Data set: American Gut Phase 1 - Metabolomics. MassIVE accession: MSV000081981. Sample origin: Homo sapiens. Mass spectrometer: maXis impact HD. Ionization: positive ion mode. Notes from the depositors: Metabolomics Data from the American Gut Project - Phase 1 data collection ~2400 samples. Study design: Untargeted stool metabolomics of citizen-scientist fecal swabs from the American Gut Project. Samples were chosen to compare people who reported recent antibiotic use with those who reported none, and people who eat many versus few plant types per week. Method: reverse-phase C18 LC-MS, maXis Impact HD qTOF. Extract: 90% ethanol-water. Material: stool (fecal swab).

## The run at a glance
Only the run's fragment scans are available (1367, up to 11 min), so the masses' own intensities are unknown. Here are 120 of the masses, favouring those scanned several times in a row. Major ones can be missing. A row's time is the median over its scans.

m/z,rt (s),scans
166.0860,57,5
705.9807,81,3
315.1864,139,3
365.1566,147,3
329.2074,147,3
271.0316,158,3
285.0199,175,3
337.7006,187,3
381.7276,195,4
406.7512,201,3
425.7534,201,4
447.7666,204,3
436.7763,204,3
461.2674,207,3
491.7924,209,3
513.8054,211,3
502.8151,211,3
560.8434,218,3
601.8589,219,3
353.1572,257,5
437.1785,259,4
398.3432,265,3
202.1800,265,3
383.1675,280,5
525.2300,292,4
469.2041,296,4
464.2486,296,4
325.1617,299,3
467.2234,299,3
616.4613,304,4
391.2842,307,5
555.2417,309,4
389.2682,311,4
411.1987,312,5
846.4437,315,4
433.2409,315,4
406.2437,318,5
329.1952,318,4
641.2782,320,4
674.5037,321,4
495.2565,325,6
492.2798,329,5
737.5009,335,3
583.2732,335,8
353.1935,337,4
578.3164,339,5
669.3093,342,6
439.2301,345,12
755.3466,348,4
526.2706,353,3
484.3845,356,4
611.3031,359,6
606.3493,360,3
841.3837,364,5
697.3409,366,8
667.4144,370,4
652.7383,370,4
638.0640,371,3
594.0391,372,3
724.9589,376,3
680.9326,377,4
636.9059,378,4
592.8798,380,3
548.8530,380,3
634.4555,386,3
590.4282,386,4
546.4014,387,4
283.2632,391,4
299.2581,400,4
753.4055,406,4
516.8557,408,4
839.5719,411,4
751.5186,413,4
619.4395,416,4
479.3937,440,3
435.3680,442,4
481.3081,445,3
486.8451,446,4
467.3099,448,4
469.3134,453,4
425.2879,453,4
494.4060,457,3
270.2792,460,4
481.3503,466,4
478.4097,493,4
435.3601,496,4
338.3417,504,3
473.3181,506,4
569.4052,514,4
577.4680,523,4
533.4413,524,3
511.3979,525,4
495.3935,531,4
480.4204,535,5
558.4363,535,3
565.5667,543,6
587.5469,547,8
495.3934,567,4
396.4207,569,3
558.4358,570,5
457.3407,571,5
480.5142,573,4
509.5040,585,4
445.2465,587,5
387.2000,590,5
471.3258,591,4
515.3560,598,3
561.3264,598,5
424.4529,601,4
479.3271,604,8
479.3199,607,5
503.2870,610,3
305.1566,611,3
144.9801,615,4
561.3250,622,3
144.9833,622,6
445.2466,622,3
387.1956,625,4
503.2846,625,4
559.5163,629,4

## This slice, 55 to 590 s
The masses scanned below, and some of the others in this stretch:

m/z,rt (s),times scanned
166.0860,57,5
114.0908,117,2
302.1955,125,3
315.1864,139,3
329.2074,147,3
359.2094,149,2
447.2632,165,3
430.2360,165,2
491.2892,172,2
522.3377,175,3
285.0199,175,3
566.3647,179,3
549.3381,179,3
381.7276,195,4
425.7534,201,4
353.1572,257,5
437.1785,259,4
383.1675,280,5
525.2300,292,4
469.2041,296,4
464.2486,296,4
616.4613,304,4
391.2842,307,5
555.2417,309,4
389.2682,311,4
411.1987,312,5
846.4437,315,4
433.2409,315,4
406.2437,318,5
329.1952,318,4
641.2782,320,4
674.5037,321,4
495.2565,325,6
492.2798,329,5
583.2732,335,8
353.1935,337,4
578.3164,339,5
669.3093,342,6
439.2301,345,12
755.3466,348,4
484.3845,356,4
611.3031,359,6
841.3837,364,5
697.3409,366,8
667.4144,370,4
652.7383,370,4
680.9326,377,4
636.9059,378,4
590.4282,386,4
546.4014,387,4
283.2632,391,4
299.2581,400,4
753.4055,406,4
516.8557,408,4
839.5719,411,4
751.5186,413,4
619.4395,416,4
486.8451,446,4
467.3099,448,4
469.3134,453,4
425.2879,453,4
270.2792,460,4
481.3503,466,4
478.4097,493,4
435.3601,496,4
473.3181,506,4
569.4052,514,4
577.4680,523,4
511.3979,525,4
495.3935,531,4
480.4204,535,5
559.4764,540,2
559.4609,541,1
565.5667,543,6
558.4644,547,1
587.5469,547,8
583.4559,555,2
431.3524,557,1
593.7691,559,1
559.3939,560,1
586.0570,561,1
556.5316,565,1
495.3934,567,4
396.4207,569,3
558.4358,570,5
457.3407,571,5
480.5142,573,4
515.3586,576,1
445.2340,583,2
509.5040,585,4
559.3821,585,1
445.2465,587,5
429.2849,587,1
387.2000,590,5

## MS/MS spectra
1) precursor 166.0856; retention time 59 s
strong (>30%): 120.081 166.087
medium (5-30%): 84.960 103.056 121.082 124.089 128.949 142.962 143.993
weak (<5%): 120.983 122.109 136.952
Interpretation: C9H11NO2, seen as [M+H]+; assigned to Phenylalanine, NC(Cc1ccccc1)C(=O)O. Confidence 0.90. Likely class: Carboxylic acids and derivatives. A better scan would help confirm this.
Possible structures for C9H11NO2 [M+H]+ (probability): 90% Phenylalanine, NC(Cc1ccccc1)C(=O)O | 10% not listed
Annotated peaks: 166.087 precursor | 120.081 C8H10N+ phenylalanine immonium

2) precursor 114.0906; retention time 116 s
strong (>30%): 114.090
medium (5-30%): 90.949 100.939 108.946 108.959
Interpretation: Composition C6H12NO+; not identified further. A better scan would help confirm this.

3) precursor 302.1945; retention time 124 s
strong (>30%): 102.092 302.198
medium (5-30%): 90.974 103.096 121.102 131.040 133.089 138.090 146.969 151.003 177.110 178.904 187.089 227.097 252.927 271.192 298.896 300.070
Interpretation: Best ion formula, uncertain: C15H28NO5+. A better scan would help confirm this.

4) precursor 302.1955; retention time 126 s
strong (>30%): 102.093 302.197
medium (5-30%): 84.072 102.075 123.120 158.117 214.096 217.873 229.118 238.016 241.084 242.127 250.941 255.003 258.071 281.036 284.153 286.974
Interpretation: Best ion formula, uncertain: C15H28NO5+. A better scan would help confirm this.

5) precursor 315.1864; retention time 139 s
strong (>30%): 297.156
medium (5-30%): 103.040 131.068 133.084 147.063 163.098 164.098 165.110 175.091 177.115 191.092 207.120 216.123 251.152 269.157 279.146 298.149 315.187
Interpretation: Reads as magnesium adduct ion (MgC15H31O3S+). Confidence 0.50.

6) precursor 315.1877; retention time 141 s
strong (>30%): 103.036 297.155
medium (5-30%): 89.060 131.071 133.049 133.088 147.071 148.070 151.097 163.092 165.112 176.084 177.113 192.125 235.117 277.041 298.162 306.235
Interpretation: By mass alone: 89.060 C4H9O2+.

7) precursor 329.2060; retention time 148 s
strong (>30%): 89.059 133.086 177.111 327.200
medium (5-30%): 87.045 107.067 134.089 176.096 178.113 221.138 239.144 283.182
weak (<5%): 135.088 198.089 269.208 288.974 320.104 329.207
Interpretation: By mass alone: 133.086 C6H13O3+, 89.059 C4H9O2+, 87.045 C4H7O2+.

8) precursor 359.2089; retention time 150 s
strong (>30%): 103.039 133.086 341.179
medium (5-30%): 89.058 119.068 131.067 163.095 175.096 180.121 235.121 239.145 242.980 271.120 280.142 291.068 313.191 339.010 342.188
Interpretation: Reads as magnesium adduct ion (MgC17H35O4S+). Confidence 0.81.

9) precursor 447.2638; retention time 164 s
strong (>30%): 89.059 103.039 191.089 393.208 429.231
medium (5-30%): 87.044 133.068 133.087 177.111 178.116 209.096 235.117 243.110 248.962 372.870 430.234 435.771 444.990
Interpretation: Best ion formula, uncertain: C28H35N2O3+. Confidence 0.60.
Annotated peaks: 429.231 C28H31NO3+• | 393.208 C28H27NO+• | 209.096 C15H13O+ | 103.039 C4H7O3+ | 87.044 C4H7O2+

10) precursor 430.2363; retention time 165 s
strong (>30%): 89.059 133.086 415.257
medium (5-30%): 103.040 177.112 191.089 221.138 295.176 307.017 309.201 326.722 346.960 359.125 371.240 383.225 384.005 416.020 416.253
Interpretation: By mass alone: 89.059 C4H9O2+.

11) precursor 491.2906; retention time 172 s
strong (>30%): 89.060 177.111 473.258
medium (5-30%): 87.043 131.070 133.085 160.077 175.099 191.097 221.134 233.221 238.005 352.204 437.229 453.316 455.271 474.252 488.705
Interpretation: By mass alone: 131.070 C6H11O3+, 89.060 C4H9O2+, 87.043 C4H7O2+.

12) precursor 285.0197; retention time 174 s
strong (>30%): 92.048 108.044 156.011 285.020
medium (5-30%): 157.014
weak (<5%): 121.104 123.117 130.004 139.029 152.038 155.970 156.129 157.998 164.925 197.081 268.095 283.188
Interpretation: [M+H]+ of C10H9ClN4O2S, probably Sulfachloropyridazine, Nc1ccc(S(=O)(=O)Nc2ccc(Cl)nn2)cc1. Confidence 0.89.
Possible structures for C10H9ClN4O2S [M+H]+ (probability): 89% Sulfachloropyridazine, Nc1ccc(S(=O)(=O)Nc2ccc(Cl)nn2)cc1 | 4% Sulfaclozine, Nc1ccc(S(=O)(=O)Nc2cncc(Cl)n2)cc1 | 7% not listed
Annotated peaks: 285.020 precursor | 156.011 C6H6NO2S+ (*S(=O)(=O)c1ccc(N)cc1) | 108.044 C6H6NO+ | 92.048 C6H6N+ (*c1ccc(N)cc1)

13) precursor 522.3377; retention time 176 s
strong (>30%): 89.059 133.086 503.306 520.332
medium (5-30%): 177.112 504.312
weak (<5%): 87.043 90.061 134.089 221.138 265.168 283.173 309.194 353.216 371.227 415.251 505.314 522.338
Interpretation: By mass alone: 133.086 C6H13O3+, 89.059 C4H9O2+.

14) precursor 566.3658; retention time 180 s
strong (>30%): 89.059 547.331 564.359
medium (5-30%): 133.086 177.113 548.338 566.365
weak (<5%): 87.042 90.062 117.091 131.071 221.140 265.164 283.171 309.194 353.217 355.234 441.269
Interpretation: By mass alone: 133.086 C6H13O3+, 89.059 C4H9O2+.

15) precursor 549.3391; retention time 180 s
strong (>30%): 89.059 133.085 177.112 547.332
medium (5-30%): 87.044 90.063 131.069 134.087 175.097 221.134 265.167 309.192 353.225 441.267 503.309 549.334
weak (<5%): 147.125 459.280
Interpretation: By mass alone: 89.059 C4H9O2+, 87.044 C4H7O2+.

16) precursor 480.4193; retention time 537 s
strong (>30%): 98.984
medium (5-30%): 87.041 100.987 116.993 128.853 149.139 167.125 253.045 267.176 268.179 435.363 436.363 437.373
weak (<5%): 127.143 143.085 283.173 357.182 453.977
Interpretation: Ion C26H59NO4P+, likely [M+NH4]+ of C26H55O4P; structure open. A better scan would help confirm this. Confidence 0.75.
Possible structures for C26H55O4P [M+NH4]+ (probability): 26% didodecyl ethyl phosphate, CCCCCCCCCCCCOP(=O)(OCC)OCCCCCCCCCCCC | 74% not listed
Annotated peaks: 437.373 C24H54O4P+ loss of C2H5N | 98.984 H4O4P+

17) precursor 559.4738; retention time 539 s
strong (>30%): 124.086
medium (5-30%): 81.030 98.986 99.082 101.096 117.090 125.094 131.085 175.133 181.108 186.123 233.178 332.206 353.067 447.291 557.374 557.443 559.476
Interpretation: Best ion formula, uncertain: C36H63O4+. A better scan would help confirm this. Much of the strong signal is not assigned to this ion.

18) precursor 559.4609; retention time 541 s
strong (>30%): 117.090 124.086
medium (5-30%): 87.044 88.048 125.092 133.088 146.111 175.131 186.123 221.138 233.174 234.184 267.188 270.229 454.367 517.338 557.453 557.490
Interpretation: By mass alone: 124.086 C6H10N3+, 87.044 C4H7O2+.

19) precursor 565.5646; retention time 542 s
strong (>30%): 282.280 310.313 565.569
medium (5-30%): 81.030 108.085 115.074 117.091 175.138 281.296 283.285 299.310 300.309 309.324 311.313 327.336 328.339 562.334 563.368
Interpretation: Composition C36H73N2O2+; not identified further. A better scan would help confirm this.

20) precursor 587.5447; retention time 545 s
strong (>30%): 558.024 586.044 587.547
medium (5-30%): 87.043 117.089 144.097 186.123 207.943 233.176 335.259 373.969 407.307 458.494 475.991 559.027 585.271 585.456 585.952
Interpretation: Best ion formula, uncertain: C36H72N2NaO2+. Another ion of the same compound would help confirm this.

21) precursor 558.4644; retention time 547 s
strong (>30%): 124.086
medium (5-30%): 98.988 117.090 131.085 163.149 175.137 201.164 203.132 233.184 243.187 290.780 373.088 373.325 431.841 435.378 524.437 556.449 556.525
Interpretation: By mass alone: 163.149 C12H19+, 131.085 C10H11+, 124.086 C6H10N3+.

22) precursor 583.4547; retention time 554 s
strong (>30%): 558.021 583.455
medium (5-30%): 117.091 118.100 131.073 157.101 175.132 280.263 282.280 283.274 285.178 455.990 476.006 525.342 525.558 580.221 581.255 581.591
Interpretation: By mass alone: 157.101 C12H13+, 117.091 C6H13O2+.

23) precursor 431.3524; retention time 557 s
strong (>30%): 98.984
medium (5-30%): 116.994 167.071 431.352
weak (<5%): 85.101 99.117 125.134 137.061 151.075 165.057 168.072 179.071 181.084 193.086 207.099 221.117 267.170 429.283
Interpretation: Best ion formula, uncertain: C28H47O3+. A better scan would help confirm this. Much of the strong signal is not assigned to this ion.

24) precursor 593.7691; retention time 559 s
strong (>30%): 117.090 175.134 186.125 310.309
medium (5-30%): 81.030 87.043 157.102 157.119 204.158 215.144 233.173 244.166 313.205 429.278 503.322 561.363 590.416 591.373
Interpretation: By mass alone: 87.043 C4H7O2+.

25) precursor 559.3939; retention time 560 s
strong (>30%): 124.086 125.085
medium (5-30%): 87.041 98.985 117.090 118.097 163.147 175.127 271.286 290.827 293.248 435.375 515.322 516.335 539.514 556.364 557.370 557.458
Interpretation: By mass alone: 163.147 C12H19+, 124.086 C6H10N3+, 118.097 C4H12N3O+.

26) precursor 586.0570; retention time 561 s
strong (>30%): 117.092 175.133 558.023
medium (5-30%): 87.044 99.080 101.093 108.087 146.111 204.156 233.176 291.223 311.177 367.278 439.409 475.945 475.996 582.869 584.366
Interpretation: Losses from the precursor: C2H4 to 558.023. By mass alone: 87.044 C4H7O2+.

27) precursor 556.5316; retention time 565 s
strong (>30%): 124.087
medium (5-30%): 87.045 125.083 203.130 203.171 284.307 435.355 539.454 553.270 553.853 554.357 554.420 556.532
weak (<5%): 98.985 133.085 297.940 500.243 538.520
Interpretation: Composition C34H70NO4+; not identified further. A better scan would help confirm this. Much of the strong signal is not assigned to this ion.

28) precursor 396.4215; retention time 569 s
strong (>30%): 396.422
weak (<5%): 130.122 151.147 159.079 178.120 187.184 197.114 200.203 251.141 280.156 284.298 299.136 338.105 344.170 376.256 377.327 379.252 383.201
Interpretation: Best ion formula, uncertain: C26H54NO+. A better scan would help confirm this.

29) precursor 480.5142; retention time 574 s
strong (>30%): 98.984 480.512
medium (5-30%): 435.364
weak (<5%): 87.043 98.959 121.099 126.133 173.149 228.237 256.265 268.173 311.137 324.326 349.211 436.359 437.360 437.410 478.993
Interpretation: Best ion formula, uncertain: C32H66NO+. A better scan would help confirm this.

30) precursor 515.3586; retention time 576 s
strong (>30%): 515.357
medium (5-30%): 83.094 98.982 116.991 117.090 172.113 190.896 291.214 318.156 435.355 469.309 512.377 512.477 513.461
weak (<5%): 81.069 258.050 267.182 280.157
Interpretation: By mass alone: 172.113 C12H14N+, 81.069 C6H9+.

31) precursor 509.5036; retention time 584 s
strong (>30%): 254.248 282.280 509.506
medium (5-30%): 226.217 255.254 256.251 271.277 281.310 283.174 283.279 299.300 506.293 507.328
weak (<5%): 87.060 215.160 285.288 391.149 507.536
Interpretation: Best ion formula, uncertain: C32H65N2O2+. Confidence 0.58.
Possible structures for C32H64N2O2 [M+H]+ (probability): 14% N-[2-(tetradecanoylamino)ethyl]hexadecanamide, CCCCCCCCCCCCCCCC(=O)NCCNC(=O)CCCCCCCCCCCCC | 4% N-[4-(tetradecanoylamino)butyl]tetradecanamide, CCCCCCCCCCCCCC(=O)NCCCCNC(=O)CCCCCCCCCCCCC | 82% not listed
Annotated peaks: 509.506 precursor | 285.288 C17H37N2O+ | 282.280 C18H36NO+ | 254.248 C16H32NO+ | 226.217 C14H28NO+

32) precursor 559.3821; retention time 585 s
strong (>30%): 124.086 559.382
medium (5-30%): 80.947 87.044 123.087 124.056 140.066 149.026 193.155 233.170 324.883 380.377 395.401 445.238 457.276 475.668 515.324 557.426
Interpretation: By mass alone: 124.086 C6H10N3+, 87.044 C4H7O2+.

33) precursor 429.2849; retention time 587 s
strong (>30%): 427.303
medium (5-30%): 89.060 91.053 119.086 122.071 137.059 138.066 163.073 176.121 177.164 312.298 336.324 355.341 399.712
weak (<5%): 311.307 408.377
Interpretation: By mass alone: 122.071 C6H8N3+, 119.086 C9H11+, 89.060 C4H9O2+.

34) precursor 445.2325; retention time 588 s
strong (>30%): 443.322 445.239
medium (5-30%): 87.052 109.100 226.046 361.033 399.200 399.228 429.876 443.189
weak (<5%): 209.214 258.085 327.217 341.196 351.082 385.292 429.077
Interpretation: Losses from the precursor: CH2O2 to 399.228. By mass alone: 109.100 C8H13+.

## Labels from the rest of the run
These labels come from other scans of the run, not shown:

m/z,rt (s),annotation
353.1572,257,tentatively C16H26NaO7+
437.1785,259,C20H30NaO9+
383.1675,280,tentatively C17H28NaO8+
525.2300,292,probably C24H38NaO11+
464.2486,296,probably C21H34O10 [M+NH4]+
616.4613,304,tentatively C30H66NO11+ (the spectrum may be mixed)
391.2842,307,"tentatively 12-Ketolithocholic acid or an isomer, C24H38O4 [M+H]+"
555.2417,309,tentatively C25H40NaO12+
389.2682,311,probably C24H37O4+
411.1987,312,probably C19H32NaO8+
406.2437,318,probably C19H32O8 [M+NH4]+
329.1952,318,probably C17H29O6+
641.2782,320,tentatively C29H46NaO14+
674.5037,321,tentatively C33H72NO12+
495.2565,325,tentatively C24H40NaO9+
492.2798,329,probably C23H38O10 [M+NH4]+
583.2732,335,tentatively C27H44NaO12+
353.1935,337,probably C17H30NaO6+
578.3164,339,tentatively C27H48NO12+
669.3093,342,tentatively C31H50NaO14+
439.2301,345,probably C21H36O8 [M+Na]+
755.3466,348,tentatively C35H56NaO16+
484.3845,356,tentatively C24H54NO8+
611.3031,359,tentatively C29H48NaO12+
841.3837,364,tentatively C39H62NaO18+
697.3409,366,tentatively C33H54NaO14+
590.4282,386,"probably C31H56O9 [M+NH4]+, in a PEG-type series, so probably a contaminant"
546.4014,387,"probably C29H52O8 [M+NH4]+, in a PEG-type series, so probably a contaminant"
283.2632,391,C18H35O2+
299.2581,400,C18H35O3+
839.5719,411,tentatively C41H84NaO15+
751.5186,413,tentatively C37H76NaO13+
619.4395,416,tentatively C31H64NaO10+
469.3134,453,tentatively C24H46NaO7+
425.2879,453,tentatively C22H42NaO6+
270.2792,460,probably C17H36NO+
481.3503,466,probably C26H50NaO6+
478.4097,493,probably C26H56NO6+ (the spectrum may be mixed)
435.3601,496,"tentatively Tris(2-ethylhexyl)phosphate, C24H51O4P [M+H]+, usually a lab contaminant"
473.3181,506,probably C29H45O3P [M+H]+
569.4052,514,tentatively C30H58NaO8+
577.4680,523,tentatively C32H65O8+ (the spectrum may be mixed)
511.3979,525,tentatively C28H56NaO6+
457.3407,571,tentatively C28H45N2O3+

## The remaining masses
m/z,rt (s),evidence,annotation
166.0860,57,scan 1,"likely Phenylalanine, C9H11NO2 [M+H]+"
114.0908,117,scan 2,probably C6H12NO+
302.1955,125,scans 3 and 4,tentatively C15H28NO5+
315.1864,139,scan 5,probably a magnesium adduct ion
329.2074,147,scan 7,unknown
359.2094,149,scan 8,probably a magnesium adduct ion
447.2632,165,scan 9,tentatively C28H35N2O3+
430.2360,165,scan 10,unknown
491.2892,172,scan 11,unknown
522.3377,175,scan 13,unknown
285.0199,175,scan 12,"likely Sulfachloropyridazine, C10H9ClN4O2S [M+H]+, often an added standard"
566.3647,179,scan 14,unknown
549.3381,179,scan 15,unknown
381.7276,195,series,"likely a PEG-type polymer or detergent, in a series 44.026 Da apart in neutral mass"
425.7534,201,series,"likely a PEG-type polymer or detergent, in a series 44.026 Da apart in neutral mass"
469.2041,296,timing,probably [M+Na]+ of the molecule that gives 464.2486 (C21H34O10)
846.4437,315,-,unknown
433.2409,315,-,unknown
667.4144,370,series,"likely a PEG-type polymer or detergent, in a series 44.026 Da apart in neutral mass"
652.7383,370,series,"likely a PEG-type polymer or detergent, in a series 44.026 Da apart in neutral mass"
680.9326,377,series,"likely a PEG-type polymer or detergent, in a series 44.026 Da apart in neutral mass"
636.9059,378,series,"likely a PEG-type polymer or detergent, in a series 44.026 Da apart in neutral mass"
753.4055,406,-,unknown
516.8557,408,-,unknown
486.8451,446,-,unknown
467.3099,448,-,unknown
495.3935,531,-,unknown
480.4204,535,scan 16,probably C26H55O4P [M+NH4]+
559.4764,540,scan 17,tentatively C36H63O4+ (the spectrum may be mixed)
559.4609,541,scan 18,unknown
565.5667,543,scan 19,probably C36H73N2O2+
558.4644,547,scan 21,unknown
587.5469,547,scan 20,tentatively C36H72N2NaO2+
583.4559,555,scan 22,unknown
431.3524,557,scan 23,tentatively C28H47O3+ (the spectrum may be mixed)
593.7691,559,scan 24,unknown
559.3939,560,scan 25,unknown
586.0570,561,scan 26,unknown
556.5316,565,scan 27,probably C34H70NO4+ (the spectrum may be mixed)
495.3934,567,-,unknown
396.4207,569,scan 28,tentatively C26H54NO+
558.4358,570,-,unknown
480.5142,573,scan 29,tentatively C32H66NO+
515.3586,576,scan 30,unknown
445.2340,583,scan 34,unknown
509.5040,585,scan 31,tentatively C32H65N2O2+
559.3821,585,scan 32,unknown
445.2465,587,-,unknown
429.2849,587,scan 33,unknown
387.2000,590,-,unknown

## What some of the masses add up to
- At 296 s, 2 masses probably come from one molecule, C21H34O10: 464.2486 [M+NH4]+ and 469.2041 [M+Na]+.